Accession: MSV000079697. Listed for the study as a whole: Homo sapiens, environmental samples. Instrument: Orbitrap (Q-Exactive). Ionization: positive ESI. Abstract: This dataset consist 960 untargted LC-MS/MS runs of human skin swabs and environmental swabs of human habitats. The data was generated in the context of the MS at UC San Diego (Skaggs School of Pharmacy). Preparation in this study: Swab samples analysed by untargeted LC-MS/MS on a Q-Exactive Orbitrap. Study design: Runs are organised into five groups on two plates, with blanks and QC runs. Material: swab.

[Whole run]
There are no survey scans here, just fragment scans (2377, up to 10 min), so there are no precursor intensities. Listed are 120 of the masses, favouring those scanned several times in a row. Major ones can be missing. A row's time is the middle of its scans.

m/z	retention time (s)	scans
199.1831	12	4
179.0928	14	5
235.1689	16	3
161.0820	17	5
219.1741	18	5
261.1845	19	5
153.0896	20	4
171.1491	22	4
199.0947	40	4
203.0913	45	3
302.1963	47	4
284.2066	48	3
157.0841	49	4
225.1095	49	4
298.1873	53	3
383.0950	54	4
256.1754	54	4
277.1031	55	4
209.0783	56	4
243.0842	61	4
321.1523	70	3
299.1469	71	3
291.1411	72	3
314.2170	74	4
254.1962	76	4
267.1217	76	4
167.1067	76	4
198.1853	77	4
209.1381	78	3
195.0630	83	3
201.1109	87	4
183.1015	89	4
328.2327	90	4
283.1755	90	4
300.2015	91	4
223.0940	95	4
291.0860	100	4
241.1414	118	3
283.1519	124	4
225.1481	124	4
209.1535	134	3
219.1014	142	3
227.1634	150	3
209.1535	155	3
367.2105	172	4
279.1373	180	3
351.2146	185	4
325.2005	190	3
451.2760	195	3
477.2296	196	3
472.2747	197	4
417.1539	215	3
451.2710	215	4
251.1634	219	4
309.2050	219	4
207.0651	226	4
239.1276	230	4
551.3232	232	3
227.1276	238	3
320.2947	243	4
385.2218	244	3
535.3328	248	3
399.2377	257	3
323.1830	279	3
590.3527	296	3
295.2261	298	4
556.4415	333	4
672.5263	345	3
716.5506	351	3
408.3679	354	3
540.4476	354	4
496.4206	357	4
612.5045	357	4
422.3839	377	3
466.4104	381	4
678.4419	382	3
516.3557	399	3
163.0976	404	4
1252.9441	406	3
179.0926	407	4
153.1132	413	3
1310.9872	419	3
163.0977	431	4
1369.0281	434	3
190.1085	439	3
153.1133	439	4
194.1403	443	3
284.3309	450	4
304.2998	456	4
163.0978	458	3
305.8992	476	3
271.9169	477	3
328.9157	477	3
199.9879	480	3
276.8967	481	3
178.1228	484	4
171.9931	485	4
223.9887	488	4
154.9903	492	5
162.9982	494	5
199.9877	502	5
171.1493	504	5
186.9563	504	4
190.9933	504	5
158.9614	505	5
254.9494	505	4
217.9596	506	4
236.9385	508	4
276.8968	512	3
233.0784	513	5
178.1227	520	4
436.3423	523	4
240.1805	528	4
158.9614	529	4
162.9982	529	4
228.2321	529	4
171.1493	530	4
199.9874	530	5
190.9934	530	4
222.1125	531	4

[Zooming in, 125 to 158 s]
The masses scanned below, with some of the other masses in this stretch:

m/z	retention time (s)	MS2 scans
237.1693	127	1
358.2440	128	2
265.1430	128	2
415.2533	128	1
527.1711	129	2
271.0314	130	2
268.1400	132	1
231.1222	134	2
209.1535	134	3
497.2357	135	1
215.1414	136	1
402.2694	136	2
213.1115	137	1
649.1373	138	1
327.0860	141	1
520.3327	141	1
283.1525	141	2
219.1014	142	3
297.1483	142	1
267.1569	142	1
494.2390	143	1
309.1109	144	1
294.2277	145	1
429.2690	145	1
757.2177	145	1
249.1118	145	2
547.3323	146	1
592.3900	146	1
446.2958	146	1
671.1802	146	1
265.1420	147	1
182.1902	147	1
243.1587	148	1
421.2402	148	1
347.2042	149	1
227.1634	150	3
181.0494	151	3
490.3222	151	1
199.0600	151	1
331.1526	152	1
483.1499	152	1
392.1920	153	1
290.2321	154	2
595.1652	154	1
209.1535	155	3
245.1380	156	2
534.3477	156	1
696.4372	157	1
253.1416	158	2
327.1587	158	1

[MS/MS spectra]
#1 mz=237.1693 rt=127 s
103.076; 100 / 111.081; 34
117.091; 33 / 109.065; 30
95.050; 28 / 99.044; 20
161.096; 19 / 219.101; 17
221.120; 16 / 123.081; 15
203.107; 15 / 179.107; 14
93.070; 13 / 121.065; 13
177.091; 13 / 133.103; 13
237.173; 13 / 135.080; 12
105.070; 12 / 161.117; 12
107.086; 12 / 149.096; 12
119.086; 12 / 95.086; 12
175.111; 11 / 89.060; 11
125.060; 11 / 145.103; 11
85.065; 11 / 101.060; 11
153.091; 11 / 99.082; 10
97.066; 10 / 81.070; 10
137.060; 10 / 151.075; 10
C11H25O5+; most likely C11H24O5 as [M+H]+. No structure assigned.
Peak assignments: 81.070 C6H9+; 85.065 C5H9O+; 89.060 C4H9O2+ (loss of C7H16O3); 93.070 C7H9+; 95.050 C6H7O+; 95.086 C7H11+; 99.044 C5H7O2+; 101.060 C5H9O2+; 103.076 C5H11O2+ (loss of C6H14O3); 105.070 C8H9+; 107.086 C8H11+; 109.065 C7H9O+; 111.081 C7H11O+; 117.091 C6H13O2+ (loss of C5H12O3); 119.086 C9H11+; 121.065 C8H9O+; 123.081 C8H11O+; 125.060 C7H9O2+; 135.080 C9H11O+; 149.096 C10H13O+; 153.091 C9H13O2+; 161.117 C8H17O3+ (loss of C3H8O2)
Structure candidates for C11H24O5 [M+H]+, most likely first: CC(O)COC(C)COC(C)COCCO: 0.06; COCCOCCCOCCOCCOC (in silico): 0.04; other: 0.90

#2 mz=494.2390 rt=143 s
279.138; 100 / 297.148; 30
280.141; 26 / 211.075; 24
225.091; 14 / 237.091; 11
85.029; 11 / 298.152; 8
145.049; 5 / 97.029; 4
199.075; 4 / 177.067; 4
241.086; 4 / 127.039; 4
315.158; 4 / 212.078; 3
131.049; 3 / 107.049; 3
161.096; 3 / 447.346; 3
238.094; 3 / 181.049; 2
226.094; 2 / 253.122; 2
C25H36NO9+; most likely C25H32O9 as [M+NH4]+. No structure assigned.

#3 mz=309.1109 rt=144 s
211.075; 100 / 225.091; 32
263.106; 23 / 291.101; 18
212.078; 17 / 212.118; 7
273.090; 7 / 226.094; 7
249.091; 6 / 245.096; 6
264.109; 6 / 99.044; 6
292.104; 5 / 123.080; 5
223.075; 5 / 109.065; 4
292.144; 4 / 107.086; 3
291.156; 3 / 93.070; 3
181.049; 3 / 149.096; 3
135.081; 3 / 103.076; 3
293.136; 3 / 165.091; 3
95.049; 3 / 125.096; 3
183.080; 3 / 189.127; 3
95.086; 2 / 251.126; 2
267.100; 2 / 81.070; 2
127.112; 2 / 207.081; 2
Best ion formula, uncertain: C19H17O4+.
Peak assignments: 99.044 C5H7O2+; 109.065 C7H9O+; 123.080 C8H11O+ (loss of C11H6O3); 211.075 C14H11O2+ (loss of C5H6O2); 223.075 C15H11O2+ (loss of C4H6O2); 225.091 C15H13O2+ (loss of C4H4O2); 245.096 C18H13O+ (loss of CH2O2 + H2O); 249.091 C17H13O2+ (loss of C2H4O2); 263.106 C18H15O2+ (loss of CH2O2); 273.090 C19H13O2+ (loss of 2 H2O); 291.101 C19H15O3+ (loss of H2O)
Structure candidates for C19H16O4 [M+H]+, most likely first: O=C1C=Cc2ccc(O)c(c2)-c2cc(ccc2O)CCC(=O)C1 (in silico): 0.07; O=C1C=CC(=O)Cc2ccc(O)c(c2)-c2cc(ccc2O)CC1 (in silico): 0.04; other: 0.89

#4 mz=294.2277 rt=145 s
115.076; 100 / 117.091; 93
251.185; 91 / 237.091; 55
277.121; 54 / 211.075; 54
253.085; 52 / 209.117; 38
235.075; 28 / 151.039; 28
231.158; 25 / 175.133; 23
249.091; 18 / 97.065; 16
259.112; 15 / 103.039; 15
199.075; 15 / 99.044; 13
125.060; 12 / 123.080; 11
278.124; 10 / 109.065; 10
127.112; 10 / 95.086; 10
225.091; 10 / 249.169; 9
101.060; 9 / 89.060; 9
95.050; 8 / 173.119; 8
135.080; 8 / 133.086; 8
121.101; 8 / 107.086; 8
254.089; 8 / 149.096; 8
Best ion formula, uncertain: C14H32NO5+.
Peak assignments: 89.060 C4H9O2+; 95.050 C6H7O+; 95.086 C7H11+; 97.065 C6H9O+; 99.044 C5H7O2+; 101.060 C5H9O2+; 103.039 C4H7O3+; 107.086 C8H11+; 109.065 C7H9O+; 115.076 C6H11O2+; 117.091 C6H13O2+ (loss of C8H19NO3); 121.101 C9H13+; 123.080 C8H11O+; 125.060 C7H9O2+; 127.112 C8H15O+; 133.086 C6H13O3+ (loss of C8H19NO2); 135.080 C9H11O+; 149.096 C10H13O+; 175.133 C9H19O3+ (loss of C5H13NO2); 231.158 C12H23O4+; 249.169 C12H25O5+ (loss of C2H7N); 251.185 C12H27O5+ (loss of C2H5N)

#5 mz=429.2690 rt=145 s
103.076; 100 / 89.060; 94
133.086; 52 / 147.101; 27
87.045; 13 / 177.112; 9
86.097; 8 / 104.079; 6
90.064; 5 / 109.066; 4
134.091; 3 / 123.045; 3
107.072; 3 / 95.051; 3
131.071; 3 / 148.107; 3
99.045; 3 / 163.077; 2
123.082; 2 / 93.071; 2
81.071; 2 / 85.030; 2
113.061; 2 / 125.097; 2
Likely nonaethylene glycol monomethyl ether, COCCOCCOCCOCCOCCOCCOCCOCCOCCO (C19H40O10, [M+H]+). Likely class: Organooxygen compounds.
Peak assignments: 87.045 C4H7O2+; 89.060 C4H9O2+; 103.076 C5H11O2+; 133.086 C6H13O3+; 147.101 C7H15O3+; 177.112 C8H17O4+
Structure candidates for C19H40O10 [M+H]+, most likely first: nonaethylene glycol monomethyl ether, COCCOCCOCCOCCOCCOCCOCCOCCOCCO: 0.76; other: 0.24

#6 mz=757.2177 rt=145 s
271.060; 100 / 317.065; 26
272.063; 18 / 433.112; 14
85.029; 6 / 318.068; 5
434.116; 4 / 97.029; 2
The ion is C33H41O20+.
Peak assignments: 85.029 C4H5O2+; 271.060 C15H11O5+; 317.065 C16H13O7+; 433.112 C21H21O10+

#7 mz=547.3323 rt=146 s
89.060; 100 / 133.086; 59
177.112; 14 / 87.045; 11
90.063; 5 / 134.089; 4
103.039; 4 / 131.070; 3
Likely dodecaethylene glycol, OCCOCCOCCOCCOCCOCCOCCOCCOCCOCCOCCOCCO (C24H50O13, [M+H]+).
Peak assignments: 87.045 C4H7O2+; 89.060 C4H9O2+; 103.039 C4H7O3+; 133.086 C6H13O3+; 177.112 C8H17O4+
Structure candidates for C24H50O13 [M+H]+, most likely first: dodecaethylene glycol, OCCOCCOCCOCCOCCOCCOCCOCCOCCOCCOCCOCCO: 0.84; other: 0.16

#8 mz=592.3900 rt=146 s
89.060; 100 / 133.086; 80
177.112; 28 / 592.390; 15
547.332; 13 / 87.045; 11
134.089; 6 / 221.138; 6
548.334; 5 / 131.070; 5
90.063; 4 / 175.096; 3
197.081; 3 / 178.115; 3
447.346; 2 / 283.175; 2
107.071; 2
C26H58NO13+; most likely C26H54O13 as [M+NH4]+. No structure assigned.
Peak assignments: 87.045 C4H7O2+; 89.060 C4H9O2+; 131.070 C6H11O3+; 133.086 C6H13O3+; 177.112 C8H17O4+; 221.138 C10H21O5+; 547.332 C24H51O13+ (loss of C2H7N); 592.390 C26H58NO13+ (precursor)
Structure candidates for C26H54O13 [M+NH4]+, most likely first: CCOCCOCCOCCOCCOCCOCCOCCOCCOCCOCCOCCOCCO: 0.43; OCCOCCOCCOCCOCCOCCCCOCCOCCOCCOCCOCCOCCO: 0.05; other: 0.52

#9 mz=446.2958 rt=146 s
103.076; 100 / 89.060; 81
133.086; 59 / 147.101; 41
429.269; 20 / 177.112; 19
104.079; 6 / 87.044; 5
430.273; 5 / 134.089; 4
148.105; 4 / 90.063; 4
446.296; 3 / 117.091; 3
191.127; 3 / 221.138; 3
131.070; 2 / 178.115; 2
Elutes with scan 5, and together they fit one molecule, C19H40O10, as [M+H]+ there and [M+NH4]+ here. Likely nonaethylene glycol monomethyl ether, COCCOCCOCCOCCOCCOCCOCCOCCOCCO (C19H40O10, [M+NH4]+). Likely class: Organooxygen compounds.
Peak assignments: 87.044 C4H7O2+; 89.060 C4H9O2+; 103.076 C5H11O2+; 133.086 C6H13O3+; 147.101 C7H15O3+; 177.112 C8H17O4+; 429.269 C19H41O10+ (loss of NH3); 446.296 C19H44NO10+ (precursor)
Structure candidates for C19H40O10 [M+NH4]+, most likely first: nonaethylene glycol monomethyl ether, COCCOCCOCCOCCOCCOCCOCCOCCOCCO: 0.73; other: 0.27

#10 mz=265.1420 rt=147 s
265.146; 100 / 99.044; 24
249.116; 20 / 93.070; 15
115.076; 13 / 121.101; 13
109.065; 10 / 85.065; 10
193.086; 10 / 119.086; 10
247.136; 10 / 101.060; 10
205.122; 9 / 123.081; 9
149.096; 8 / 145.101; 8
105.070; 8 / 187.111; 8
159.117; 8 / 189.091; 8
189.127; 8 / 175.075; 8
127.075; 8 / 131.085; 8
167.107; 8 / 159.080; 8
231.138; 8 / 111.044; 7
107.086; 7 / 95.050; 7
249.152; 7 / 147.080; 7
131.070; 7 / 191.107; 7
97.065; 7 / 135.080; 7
Mass differences fit C2H4O2 to 205.122. Fragments with one fitting formula: 159.117 C12H15+, 145.101 C11H13+, 135.080 C9H11O+, 131.085 C10H11+, 131.070 C6H11O3+, 123.081 C8H11O+, 121.101 C9H13+, 119.086 C9H11+, 115.076 C6H11O2+, 111.044 C6H7O2+, 109.065 C7H9O+, 107.086 C8H11+, 105.070 C8H9+, 101.060 C5H9O2+, 99.044 C5H7O2+, 97.065 C6H9O+, 95.050 C6H7O+, 93.070 C7H9+, 85.065 C5H9O+. No confident formula. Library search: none.

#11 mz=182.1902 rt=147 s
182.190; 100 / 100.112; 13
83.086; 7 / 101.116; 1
The ion is C12H24N+.
Peak assignments: 83.086 C6H11+ (loss of C6H13N); 100.112 C6H14N+ (loss of C6H10); 182.190 C12H24N+ (precursor)

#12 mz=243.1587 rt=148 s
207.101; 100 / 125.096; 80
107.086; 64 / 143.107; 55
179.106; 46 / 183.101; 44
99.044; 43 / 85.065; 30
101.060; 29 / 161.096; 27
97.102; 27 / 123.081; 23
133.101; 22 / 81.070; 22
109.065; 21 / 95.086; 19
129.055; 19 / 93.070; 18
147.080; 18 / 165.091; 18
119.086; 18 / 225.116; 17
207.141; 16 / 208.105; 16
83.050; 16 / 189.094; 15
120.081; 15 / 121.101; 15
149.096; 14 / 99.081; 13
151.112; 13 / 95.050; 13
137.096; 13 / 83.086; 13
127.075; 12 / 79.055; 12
Mass differences fit C6H10O4 to 97.102. Fragments with one fitting formula: 129.055 C6H9O3+, 125.096 C8H13O+, 123.081 C8H11O+, 121.101 C9H13+, 120.081 C8H10N+, 109.065 C7H9O+, 107.086 C8H11+, 101.060 C5H9O2+, 99.081 C6H11O+, 99.044 C5H7O2+, 97.102 C7H13+, 95.086 C7H11+, 95.050 C6H7O+, 93.070 C7H9+, 85.065 C5H9O+, 83.086 C6H11+, 83.050 C5H7O+, 81.070 C6H9+, 79.055 C6H7+. Often a marker: 120.081 (phenylalanine immonium); isomers are possible. No confident formula. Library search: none.

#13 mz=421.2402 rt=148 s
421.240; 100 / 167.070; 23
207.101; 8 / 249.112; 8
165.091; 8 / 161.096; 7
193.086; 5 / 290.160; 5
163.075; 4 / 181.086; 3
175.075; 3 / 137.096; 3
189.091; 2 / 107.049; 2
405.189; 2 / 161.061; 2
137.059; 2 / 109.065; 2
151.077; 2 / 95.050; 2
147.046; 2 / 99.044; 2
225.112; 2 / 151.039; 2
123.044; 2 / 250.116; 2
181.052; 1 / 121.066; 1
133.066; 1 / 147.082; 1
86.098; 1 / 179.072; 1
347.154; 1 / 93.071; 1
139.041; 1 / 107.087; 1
C18H38NaO9+; most likely C18H38O9 as [M+Na]+. No structure assigned. This ion alone may not settle the call.
Peak assignments: 95.050 C6H7O+; 99.044 C5H7O2+; 107.049 C7H7O+; 109.065 C7H9O+; 123.044 C7H7O2+; 137.059 C8H9O2+; 137.096 C9H13O+; 151.039 C8H7O3+; 161.096 C11H13O+; 163.075 C10H11O2+; 165.091 C10H13O2+; 167.070 C9H11O3+; 175.075 C11H11O2+; 181.086 C10H13O3+; 189.091 C12H13O2+; 193.086 C11H13O3+; 207.101 C12H15O3+; 225.112 C12H17O4+; 421.240 C18H38NaO9+ (precursor)

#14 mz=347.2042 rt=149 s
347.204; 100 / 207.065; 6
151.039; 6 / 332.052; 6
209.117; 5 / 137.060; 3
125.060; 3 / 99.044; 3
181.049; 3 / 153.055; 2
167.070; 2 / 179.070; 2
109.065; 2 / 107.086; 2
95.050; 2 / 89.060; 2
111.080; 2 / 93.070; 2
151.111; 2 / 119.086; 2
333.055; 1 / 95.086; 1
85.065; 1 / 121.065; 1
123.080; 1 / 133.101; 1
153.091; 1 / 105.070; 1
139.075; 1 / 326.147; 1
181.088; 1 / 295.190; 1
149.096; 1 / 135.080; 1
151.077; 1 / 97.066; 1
C15H32NaO7+; most likely C15H32O7 as [M+Na]+. No structure assigned. This ion alone may not settle the call.
Peak assignments: 85.065 C5H9O+; 89.060 C4H9O2+; 93.070 C7H9+; 95.050 C6H7O+; 95.086 C7H11+; 99.044 C5H7O2+; 105.070 C8H9+; 107.086 C8H11+; 109.065 C7H9O+; 111.080 C7H11O+; 119.086 C9H11+; 121.065 C8H9O+; 123.080 C8H11O+; 125.060 C7H9O2+; 133.101 C10H13+; 135.080 C9H11O+; 137.060 C8H9O2+; 139.075 C8H11O2+; 149.096 C10H13O+; 151.111 C10H15O+; 153.055 C8H9O3+; 153.091 C9H13O2+; 167.070 C9H11O3+; 209.117 C12H17O3+; 347.204 C15H32NaO7+ (precursor)

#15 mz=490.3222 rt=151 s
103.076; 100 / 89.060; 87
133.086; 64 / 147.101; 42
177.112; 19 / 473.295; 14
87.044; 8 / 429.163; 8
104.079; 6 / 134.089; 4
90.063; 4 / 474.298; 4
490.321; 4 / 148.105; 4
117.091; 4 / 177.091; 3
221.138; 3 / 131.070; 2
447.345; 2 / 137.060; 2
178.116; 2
Likely COCCOCCOCCOCCOCCOCCOCCOCCOCCOCCO (C21H44O11, [M+NH4]+). Likely class: Organooxygen compounds.
Peak assignments: 87.044 C4H7O2+; 89.060 C4H9O2+; 103.076 C5H11O2+; 133.086 C6H13O3+; 147.101 C7H15O3+; 177.112 C8H17O4+; 473.295 C21H45O11+ (loss of NH3); 490.321 C21H48NO11+ (precursor)
Structure candidates for C21H44O11 [M+NH4]+, most likely first: COCCOCCOCCOCCOCCOCCOCCOCCOCCOCCO: 0.75; other: 0.25

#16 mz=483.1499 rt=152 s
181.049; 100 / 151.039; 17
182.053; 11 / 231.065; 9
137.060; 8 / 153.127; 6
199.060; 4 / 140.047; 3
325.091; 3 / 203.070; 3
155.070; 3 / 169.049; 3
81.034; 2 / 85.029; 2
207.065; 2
C22H27O12+; most likely C22H26O12 as [M+H]+. No structure assigned.
Peak assignments: 137.060 C8H9O2+; 151.039 C8H7O3+; 153.127 C10H17O+; 181.049 C9H9O4+; 231.065 C13H11O4+
Structure candidates for C22H26O12 [M+H]+, most likely first: COc1cc(OC2OC(COC(=O)c3cc(OC)c(O)c(OC)c3)C(O)C(O)C2O)ccc1O: 0.13; 4-Hydroxy-2-methoxyphenol 1-O-(6-O-syringoyl)glucoside, COc1cc(O)ccc1OC1OC(COC(=O)c2cc(OC)c(O)c(OC)c2)C(O)C(O)C1O: 0.07; other: 0.80

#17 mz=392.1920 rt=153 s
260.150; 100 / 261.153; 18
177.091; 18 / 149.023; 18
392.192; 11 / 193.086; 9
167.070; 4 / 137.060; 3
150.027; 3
Reads as magnesium adduct ion (MgC16H33N2O5Cl+).

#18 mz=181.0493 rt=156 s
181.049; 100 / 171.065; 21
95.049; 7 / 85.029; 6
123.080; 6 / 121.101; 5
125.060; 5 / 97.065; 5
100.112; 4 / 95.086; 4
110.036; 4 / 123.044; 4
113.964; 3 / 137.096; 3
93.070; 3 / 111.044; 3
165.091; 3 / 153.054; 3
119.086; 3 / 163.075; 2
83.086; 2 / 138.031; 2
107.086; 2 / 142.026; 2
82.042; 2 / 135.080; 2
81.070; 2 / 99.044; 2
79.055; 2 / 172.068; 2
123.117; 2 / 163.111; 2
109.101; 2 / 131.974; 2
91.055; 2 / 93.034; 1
The ion is C9H9O4+. Possibly formed in the source.

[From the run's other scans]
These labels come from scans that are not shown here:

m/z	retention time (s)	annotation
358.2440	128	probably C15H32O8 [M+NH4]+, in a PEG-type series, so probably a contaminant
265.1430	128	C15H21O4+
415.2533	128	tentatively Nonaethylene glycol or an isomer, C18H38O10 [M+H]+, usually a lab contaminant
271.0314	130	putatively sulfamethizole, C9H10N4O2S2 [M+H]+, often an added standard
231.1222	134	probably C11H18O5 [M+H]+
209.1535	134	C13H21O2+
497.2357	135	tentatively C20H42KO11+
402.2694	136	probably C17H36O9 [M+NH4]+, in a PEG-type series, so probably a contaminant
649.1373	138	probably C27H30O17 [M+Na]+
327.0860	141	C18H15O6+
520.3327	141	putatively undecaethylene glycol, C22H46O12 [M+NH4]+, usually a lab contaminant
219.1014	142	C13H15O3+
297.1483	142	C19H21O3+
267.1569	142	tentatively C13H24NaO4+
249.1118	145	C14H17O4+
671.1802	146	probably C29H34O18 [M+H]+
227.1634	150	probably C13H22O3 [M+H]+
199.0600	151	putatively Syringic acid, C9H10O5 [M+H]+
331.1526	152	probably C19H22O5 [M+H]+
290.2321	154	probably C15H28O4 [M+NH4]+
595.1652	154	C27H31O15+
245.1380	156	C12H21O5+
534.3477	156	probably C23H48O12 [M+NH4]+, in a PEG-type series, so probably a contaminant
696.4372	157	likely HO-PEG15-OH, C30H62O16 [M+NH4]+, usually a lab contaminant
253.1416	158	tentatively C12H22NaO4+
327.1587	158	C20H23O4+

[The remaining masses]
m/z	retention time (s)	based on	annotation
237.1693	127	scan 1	probably C11H24O5 [M+H]+
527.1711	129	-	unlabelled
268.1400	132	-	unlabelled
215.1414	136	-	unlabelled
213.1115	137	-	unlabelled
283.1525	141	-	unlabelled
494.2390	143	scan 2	probably C25H32O9 [M+NH4]+
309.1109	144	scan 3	tentatively C19H17O4+
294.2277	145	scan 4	tentatively C14H32NO5+
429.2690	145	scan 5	likely nonaethylene glycol monomethyl ether, C19H40O10 [M+H]+, usually a lab contaminant
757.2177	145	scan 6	C33H41O20+
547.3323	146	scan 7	likely dodecaethylene glycol, C24H50O13 [M+H]+, usually a lab contaminant
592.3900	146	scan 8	probably C26H54O13 [M+NH4]+, in a PEG-type series, so probably a contaminant
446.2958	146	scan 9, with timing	probably [M+NH4]+ of the molecule that gives 429.2690 (likely nonaethylene glycol monomethyl ether), usually a lab contaminant
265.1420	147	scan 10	unlabelled
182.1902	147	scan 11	C12H24N+
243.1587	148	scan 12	unlabelled
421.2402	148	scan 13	probably C18H38O9 [M+Na]+
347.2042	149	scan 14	probably C15H32O7 [M+Na]+
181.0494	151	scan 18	probably C9H9O4+
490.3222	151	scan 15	likely COCCOCCOCCOCCOCCOCCOCCOCCOCCOCCO, C21H44O11 [M+NH4]+, usually a lab contaminant
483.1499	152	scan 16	probably C22H26O12 [M+H]+
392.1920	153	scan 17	probably a magnesium adduct ion
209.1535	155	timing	probably [M+H-H2O]+ of the molecule that gives 227.1634 (C13H22O3)

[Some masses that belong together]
- At 145 s, 2 masses probably come from one molecule, likely nonaethylene glycol monomethyl ether (C19H40O10), usually a lab contaminant: 429.2690 [M+H]+ and 446.2958 [M+NH4]+.
- At 150 s, 2 masses probably come from one molecule, C13H22O3: 227.1634 [M+H]+ and 209.1535 [M+H-H2O]+.